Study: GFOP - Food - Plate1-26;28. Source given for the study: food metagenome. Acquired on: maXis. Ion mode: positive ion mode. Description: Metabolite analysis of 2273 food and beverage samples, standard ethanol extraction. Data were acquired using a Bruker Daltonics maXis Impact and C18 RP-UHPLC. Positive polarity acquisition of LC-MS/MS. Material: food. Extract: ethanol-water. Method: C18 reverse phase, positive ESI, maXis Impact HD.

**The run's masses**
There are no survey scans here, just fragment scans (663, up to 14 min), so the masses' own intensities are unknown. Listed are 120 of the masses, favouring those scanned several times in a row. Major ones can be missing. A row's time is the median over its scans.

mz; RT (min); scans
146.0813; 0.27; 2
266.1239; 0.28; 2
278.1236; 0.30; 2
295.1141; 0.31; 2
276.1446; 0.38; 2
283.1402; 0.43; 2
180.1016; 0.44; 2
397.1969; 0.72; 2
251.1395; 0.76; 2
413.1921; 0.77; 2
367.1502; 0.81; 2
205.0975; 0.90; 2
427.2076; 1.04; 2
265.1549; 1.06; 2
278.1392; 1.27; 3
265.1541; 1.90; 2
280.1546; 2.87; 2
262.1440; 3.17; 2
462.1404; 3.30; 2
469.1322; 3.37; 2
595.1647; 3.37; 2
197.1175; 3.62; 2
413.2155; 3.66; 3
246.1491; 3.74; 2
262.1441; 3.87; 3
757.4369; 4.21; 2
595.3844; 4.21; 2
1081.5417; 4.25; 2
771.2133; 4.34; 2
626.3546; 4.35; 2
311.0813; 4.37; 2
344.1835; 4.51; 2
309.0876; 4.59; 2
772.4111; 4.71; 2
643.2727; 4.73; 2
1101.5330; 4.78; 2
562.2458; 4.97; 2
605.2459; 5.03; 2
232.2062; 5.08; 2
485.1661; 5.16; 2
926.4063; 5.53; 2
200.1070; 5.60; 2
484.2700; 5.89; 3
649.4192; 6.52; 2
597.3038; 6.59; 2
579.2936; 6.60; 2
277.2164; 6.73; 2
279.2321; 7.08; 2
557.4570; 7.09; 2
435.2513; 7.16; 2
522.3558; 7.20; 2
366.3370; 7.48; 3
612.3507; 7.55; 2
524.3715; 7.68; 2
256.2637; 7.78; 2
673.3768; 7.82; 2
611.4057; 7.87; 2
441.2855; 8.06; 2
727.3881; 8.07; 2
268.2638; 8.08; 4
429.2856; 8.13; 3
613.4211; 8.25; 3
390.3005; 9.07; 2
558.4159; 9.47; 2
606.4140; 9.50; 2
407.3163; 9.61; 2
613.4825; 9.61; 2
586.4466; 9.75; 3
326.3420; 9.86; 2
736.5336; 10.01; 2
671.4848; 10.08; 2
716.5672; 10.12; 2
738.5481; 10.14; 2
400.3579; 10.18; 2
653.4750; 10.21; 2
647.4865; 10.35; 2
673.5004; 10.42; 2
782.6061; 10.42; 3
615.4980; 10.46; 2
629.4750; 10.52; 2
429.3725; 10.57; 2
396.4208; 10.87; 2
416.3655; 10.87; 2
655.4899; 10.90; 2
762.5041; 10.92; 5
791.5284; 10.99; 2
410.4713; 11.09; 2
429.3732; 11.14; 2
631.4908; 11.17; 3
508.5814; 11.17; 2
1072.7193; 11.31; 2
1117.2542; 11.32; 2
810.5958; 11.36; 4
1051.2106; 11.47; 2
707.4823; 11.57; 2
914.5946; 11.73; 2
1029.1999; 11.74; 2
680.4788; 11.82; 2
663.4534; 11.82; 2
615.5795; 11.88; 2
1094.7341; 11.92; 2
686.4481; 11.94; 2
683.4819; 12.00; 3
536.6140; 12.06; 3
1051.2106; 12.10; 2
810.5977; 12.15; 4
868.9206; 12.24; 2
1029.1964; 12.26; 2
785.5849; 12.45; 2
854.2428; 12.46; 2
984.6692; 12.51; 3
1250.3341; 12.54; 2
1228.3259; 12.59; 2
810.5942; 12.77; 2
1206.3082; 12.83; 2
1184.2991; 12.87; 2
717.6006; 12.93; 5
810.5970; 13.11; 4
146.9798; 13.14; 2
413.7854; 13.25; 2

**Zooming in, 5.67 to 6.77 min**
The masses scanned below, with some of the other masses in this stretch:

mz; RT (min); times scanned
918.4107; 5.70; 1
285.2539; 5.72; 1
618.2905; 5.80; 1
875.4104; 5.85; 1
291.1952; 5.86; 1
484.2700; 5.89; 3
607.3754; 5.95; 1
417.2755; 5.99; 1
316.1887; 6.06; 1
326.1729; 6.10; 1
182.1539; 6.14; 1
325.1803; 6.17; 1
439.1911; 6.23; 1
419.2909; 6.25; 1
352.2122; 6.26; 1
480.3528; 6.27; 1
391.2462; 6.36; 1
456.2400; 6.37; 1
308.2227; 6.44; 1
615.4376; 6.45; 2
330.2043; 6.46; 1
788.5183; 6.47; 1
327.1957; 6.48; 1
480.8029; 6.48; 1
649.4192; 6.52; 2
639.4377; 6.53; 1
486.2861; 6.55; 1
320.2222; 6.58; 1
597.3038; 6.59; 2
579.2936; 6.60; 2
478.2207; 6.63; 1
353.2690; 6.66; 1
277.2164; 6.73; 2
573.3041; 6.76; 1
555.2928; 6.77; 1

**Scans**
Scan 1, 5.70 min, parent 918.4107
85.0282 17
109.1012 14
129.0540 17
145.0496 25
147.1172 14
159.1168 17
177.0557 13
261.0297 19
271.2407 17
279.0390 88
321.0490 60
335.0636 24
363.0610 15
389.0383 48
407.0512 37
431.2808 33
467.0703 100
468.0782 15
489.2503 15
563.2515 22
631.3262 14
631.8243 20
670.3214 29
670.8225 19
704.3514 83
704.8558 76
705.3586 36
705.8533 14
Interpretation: Fragments with one fitting formula: 159.1168 C12H15+, 147.1172 C11H15+, 145.0496 C6H9O4+, 109.1012 C8H13+, 85.0282 C4H5O2+. No formula scored well. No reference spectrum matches.

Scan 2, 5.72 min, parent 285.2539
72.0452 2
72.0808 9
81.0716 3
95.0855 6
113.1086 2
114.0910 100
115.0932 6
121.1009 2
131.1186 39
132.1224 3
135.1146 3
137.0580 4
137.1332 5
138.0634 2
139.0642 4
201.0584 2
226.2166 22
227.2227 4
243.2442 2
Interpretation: Ion C16H33N2O2+, likely [M+H]+ of C16H32N2O2; structure open.
Annotated peaks: 72.0808: C4H10N+; 95.0855: C7H11+; 114.0910: C6H12NO+; 131.1186: C6H15N2O+; 137.1332: C10H17+; 226.2166: C14H28NO+
Possible structures for C16H32N2O2 [M+H]+ (probability): CCCCCCCCCC(=O)NCCCCNC(C)=O (in silico): 21%; something else: 79%

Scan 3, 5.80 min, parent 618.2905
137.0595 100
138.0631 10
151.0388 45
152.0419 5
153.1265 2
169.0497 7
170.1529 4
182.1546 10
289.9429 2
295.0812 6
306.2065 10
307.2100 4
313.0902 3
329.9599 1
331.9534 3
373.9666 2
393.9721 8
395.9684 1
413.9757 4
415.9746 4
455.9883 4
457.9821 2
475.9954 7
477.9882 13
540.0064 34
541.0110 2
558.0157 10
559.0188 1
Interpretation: Ion C32H44NO11+, likely [M+H]+ of C32H43NO11; structure open. Likely class: Tannins.
Annotated peaks: 137.0595: C8H9O2+; 151.0388: C8H7O3+; 169.0497: C8H9O4+; 182.1546: C11H20NO+; 295.0812: C14H15O7+; 306.2065: C18H28NO3+
Possible structures for C32H43NO11 [M+H]+ (probability): COc1cc(C(=O)OCC2OC(Oc3ccc(CNC(=O)CCCCC=CC(C)C)cc3OC)C(O)C(O)C2O)ccc1O (in silico): 21%; something else: 79%

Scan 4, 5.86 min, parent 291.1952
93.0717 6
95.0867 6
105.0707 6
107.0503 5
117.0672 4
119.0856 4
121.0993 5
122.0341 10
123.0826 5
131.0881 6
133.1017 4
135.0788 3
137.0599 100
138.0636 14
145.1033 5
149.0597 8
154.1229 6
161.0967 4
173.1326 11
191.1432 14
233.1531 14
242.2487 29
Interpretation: Ion C18H27O3+, likely [M+H]+ of C18H26O3; structure open.
Annotated peaks: 105.0707: C8H9+; 119.0856: C9H11+; 133.1017: C10H13+; 137.0599: C8H9O2+; 149.0597: C9H9O2+; 173.1326: C13H17+; 191.1432: C13H19O+; 233.1531: C15H21O2+
Possible structures for C18H26O3 [M+H]+ (probability): 1-(4-hydroxy-3-methoxyphenyl)undec-4-en-3-one, CCCCCCC=CC(=O)CCc1ccc(O)c(OC)c1: 28%; 1-(4-hydroxy-3-methoxyphenyl)-9-methyldec-7-en-3-one, COc1cc(CCC(=O)CCCC=CC(C)C)ccc1O: 4%; something else: 68%

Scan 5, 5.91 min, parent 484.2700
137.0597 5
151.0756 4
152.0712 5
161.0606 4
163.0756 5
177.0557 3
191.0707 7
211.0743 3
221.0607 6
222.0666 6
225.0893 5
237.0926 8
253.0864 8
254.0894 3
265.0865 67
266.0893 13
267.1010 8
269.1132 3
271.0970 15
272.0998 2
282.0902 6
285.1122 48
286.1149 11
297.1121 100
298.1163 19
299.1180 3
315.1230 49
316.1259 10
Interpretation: Ion formula probably C28H38NO6+.
Annotated peaks: 137.0597: C8H9O2+; 151.0756: C9H11O2+; 152.0712: C8H10NO2+; 161.0606: C10H9O2+; 163.0756: C10H11O2+; 191.0707: C11H11O3+; 221.0607: C15H9O2+; 253.0864: C16H13O3+; 265.0865: C17H13O3+; 267.1010: C17H15O3+; 271.0970: C16H15O4+; 285.1122: C17H17O4+; 297.1121: C18H17O4+; 315.1230: C18H19O5+

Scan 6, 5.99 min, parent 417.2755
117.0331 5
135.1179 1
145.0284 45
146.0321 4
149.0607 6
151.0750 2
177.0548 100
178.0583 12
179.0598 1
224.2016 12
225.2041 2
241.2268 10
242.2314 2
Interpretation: Ion C24H37N2O4+, likely [M+H]+ of C24H36N2O4; structure open.
Annotated peaks: 117.0331: C8H5O+; 145.0284: C9H5O2+; 149.0607: C9H9O2+; 177.0548: C10H9O3+; 224.2016: C14H26NO+; 241.2268: C14H29N2O+
Possible structures for C24H36N2O4 [M+H]+ (probability): C=CCCCCCCCC(=O)NCCCCNC(=O)C=Cc1ccc(O)c(OC)c1 (in silico): 20%; something else: 80%

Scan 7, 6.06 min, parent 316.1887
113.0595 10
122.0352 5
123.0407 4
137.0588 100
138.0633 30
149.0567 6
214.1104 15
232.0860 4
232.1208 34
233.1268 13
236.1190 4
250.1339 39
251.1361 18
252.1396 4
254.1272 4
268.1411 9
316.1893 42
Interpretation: Composition C17H27NNaO3+; not identified further. This ion alone may not settle the call.

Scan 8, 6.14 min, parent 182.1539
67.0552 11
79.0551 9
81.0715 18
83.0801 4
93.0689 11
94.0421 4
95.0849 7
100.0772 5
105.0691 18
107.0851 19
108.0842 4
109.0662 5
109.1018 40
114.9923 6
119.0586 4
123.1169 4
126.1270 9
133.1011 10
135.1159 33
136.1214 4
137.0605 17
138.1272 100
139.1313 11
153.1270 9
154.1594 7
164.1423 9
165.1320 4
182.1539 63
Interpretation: Ion formula probably C11H20NO+. The call may need more than this one scan.
Annotated peaks: 67.0552: C5H7+; 79.0551: C6H7+; 95.0849: C7H11+; 105.0691: C8H9+; 107.0851: C8H11+; 109.1018: C8H13+; 123.1169: C9H15+; 126.1270: C8H16N+; 133.1011: C10H13+; 138.1272: C9H16N+; 153.1270: C10H17O+; 154.1594: C10H20N+; 182.1539: C11H20NO+ (precursor)

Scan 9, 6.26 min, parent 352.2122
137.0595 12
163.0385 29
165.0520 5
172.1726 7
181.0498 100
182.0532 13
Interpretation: Composition C19H30NO5+; not identified further.
Annotated peaks: 137.0595: C8H9O2+; 163.0385: C9H7O3+; 181.0498: C9H9O4+

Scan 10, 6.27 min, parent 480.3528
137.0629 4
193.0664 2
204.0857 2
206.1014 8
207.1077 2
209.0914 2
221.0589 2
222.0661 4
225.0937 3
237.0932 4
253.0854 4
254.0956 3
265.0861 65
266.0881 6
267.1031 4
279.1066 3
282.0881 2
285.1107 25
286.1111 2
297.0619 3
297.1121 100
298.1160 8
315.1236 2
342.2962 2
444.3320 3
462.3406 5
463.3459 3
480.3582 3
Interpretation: Composition C24H50NO8+; not identified further. A better scan would help confirm this. Some main peaks are unassigned, so the spectrum may be mixed.

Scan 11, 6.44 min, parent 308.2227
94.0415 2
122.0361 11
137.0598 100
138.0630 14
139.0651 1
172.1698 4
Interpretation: Putatively Dihydrocapsaicin (C18H29NO3, [M+H]+): COc1cc(CNC(=O)CCCCCCC(C)C)ccc1O.
Annotated peaks: 122.0361: C7H6O2+•; 137.0598: C8H9O2+ from *Cc1ccc(O)c(OC)c1; 172.1698: C10H22NO+ from *NC(=O)CCCCCCC(C)C

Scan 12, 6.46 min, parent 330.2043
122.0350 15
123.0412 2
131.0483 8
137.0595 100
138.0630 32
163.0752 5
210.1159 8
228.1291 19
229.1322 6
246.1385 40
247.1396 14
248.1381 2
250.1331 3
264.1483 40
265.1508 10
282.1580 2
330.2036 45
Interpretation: Appears at about the same time as scan 11, and the two masses fit one molecule, C18H29NO3, as [M+H]+ there and [M+Na]+ here. [M+Na]+ of C18H29NO3; best candidate, uncertain: Dihydrocapsaicin, COc1cc(CNC(=O)CCCCCCC(C)C)ccc1O. Likely class: Phenols.
Annotated peaks: 131.0483: C9H7O+; 137.0595: C8H9O2+; 163.0752: C10H11O2+; 330.2036: C18H29NNaO3+ (precursor)
Possible structures for C18H29NO3 [M+Na]+ (probability): Dihydrocapsaicin, COc1cc(CNC(=O)CCCCCCC(C)C)ccc1O: 59%; n-vanillyldecanamide, CCCCCCCCCC(=O)NCc1ccc(O)c(OC)c1: 13%; N-[(4-hydroxy-3-methoxyphenyl)methyl]-7-methylnonanamide, CCC(C)CCCCCC(=O)NCc1ccc(O)c(OC)c1: 4%; something else: 24%

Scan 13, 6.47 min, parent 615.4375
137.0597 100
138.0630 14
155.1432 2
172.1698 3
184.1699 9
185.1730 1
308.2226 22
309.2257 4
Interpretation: Comes out with scan 11, and the two masses fit one molecule, C18H29NO3, as [M+H]+ there and [2M+H]+ here. That would make the ion C36H59N2O6+.
Annotated peaks: 137.0597: C8H9O2+; 184.1699: C11H22NO+; 308.2226: C18H30NO3+

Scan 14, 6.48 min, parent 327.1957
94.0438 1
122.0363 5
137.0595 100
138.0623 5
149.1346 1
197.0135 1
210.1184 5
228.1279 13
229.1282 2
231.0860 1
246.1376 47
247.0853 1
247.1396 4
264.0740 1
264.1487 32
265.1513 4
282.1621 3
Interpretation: Ion C21H27O3+, likely [M+H]+ of C21H26O3; structure open.
Annotated peaks: 137.0595: C8H9O2+
Possible structures for C21H26O3 [M+H]+ (probability): COc1cc(CCC(=O)CCCCCc2ccccc2)ccc1O (in silico): 18%; something else: 82%

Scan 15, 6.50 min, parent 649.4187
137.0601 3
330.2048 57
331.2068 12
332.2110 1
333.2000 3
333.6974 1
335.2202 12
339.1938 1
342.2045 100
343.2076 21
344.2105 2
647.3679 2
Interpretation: Ion C37H58N2NaO6+, likely [M+Na]+ of C37H58N2O6; structure open. This ion alone may not settle the call.
Annotated peaks: 330.2048: C18H29NNaO3+; 335.2202: C18H32NaO4+; 342.2045: C19H29NNaO3+

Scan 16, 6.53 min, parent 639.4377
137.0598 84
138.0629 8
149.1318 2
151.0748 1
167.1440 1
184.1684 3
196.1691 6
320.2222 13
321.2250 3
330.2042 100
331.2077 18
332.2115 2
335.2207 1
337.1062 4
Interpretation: Composition C38H59N2O6+; not identified further. Likely class: Phenols.
Annotated peaks: 137.0598: C8H9O2+; 196.1691: C12H22NO+; 320.2222: C19H30NO3+
Possible structures for C19H29NO3 [2M+H]+ (probability): N-[(4-hydroxy-3-methoxyphenyl)methyl]undec-10-enamide, C=CCCCCCCCCC(=O)NCc1ccc(O)c(OC)c1: 28%; Homocapsaicin, COc1cc(CNC(=O)CCCCCC=CC(C)C)ccc1O: 15%; N-[(4-hydroxy-3-methoxyphenyl)methyl]-8-methyldec-6-enamide, CCC(C)C=CCCCCC(=O)NCc1ccc(O)c(OC)c1: 8%; something else: 49%

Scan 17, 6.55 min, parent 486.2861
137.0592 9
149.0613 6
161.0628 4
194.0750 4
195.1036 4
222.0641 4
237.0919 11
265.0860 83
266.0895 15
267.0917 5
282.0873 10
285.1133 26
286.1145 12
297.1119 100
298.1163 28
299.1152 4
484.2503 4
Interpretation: Ion formula probably C28H40NO6+.
Annotated peaks: 137.0592: C8H9O2+; 237.0919: C16H13O2+; 265.0860: C17H13O3+; 285.1133: C17H17O4+; 297.1119: C18H17O4+

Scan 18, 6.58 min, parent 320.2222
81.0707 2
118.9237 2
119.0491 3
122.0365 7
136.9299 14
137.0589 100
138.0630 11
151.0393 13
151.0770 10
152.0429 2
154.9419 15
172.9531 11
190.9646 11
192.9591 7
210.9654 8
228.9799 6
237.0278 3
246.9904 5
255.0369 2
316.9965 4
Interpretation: Composition C19H30NO3+; not identified further. Likely class: Phenols.
Annotated peaks: 137.0589: C8H9O2+; 151.0393: C8H7O3+

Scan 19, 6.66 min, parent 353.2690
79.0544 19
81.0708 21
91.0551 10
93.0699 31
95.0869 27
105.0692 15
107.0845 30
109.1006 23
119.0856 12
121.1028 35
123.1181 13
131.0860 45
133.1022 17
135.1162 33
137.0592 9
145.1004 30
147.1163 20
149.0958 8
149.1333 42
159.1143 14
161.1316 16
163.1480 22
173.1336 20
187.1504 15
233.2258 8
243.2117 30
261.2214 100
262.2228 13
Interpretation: Probably MG 18:3, C21H36O4, as [M+H]+.
Annotated peaks: 79.0544: C6H7+; 81.0708: C6H9+; 91.0551: C7H7+; 93.0699: C7H9+; 105.0692: C8H9+; 109.1006: C8H13+; 119.0856: C9H11+; 131.0860: C10H11+; 133.1022: C10H13+; 135.1162: C10H15+; 137.0592: C8H9O2+; 145.1004: C11H13+; 147.1163: C11H15+; 149.0958: C10H13O+; 149.1333: C11H17+; 163.1480: C12H19+; 233.2258: C17H29+; 243.2117: C18H27+; 261.2214: C18H29O+

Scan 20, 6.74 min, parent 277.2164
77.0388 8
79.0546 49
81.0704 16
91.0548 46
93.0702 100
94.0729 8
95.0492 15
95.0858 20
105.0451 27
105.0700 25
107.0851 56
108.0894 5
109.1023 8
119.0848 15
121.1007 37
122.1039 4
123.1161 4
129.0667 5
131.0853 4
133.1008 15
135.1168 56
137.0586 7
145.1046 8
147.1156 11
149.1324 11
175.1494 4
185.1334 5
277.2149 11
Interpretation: Composition C18H29O2+; not identified further. Likely class: Fatty Acyls. Possibly formed in the source.
Annotated peaks: 77.0388: C6H5+; 79.0546: C6H7+; 81.0704: C6H9+; 91.0548: C7H7+; 93.0702: C7H9+; 95.0492: C6H7O+; 95.0858: C7H11+; 105.0700: C8H9+; 107.0851: C8H11+; 119.0848: C9H11+; 121.1007: C9H13+; 131.0853: C10H11+; 133.1008: C10H13+; 135.1168: C10H15+; 149.1324: C11H17+; 277.2149: C18H29O2+ (precursor)

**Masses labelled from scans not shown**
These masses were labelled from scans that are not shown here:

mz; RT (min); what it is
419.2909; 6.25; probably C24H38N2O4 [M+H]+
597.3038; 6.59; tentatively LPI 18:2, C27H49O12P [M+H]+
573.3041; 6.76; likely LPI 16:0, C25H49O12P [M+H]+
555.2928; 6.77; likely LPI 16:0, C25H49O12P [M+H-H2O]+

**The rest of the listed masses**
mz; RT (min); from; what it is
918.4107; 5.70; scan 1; unknown
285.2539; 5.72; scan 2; probably C16H32N2O2 [M+H]+
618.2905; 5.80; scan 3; probably C32H43NO11 [M+H]+
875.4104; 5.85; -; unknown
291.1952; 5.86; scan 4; probably C18H26O3 [M+H]+
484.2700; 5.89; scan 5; tentatively C28H38NO6+
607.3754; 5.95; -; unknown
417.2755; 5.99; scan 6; probably C24H36N2O4 [M+H]+
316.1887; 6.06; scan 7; probably C17H27NNaO3+
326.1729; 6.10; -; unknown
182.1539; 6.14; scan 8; tentatively C11H20NO+
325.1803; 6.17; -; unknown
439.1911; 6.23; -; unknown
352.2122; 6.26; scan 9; C19H30NO5+
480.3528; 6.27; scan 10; probably C24H50NO8+ (the spectrum may be mixed)
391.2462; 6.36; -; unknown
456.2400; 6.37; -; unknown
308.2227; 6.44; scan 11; putatively Dihydrocapsaicin, C18H29NO3 [M+H]+
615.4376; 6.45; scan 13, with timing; probably [2M+H]+ of the molecule that gives 308.2227 (putatively Dihydrocapsaicin)
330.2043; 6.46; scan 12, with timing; probably [M+Na]+ of the molecule that gives 308.2227 (putatively Dihydrocapsaicin)
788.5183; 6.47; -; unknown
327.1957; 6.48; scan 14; probably C21H26O3 [M+H]+
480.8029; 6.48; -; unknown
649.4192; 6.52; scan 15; probably C37H58N2O6 [M+Na]+
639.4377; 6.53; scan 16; C38H59N2O6+
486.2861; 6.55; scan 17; tentatively C28H40NO6+
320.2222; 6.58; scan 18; C19H30NO3+
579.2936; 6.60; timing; probably [M+H-H2O]+ of the molecule that gives 597.3038 (tentatively LPI 18:2)
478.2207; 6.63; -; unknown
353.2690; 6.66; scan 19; likely MG 18:3, C21H36O4 [M+H]+
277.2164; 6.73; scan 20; C18H29O2+

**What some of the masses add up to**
- At 6.44 min, 3 masses probably come from one molecule, putatively Dihydrocapsaicin (C18H29NO3): 308.2227 [M+H]+, 330.2043 [M+Na]+ and 615.4376 [2M+H]+.
- At 6.59 min, 2 masses probably come from one molecule, tentatively LPI 18:2 (C27H49O12P): 597.3038 [M+H]+ and 579.2936 [M+H-H2O]+.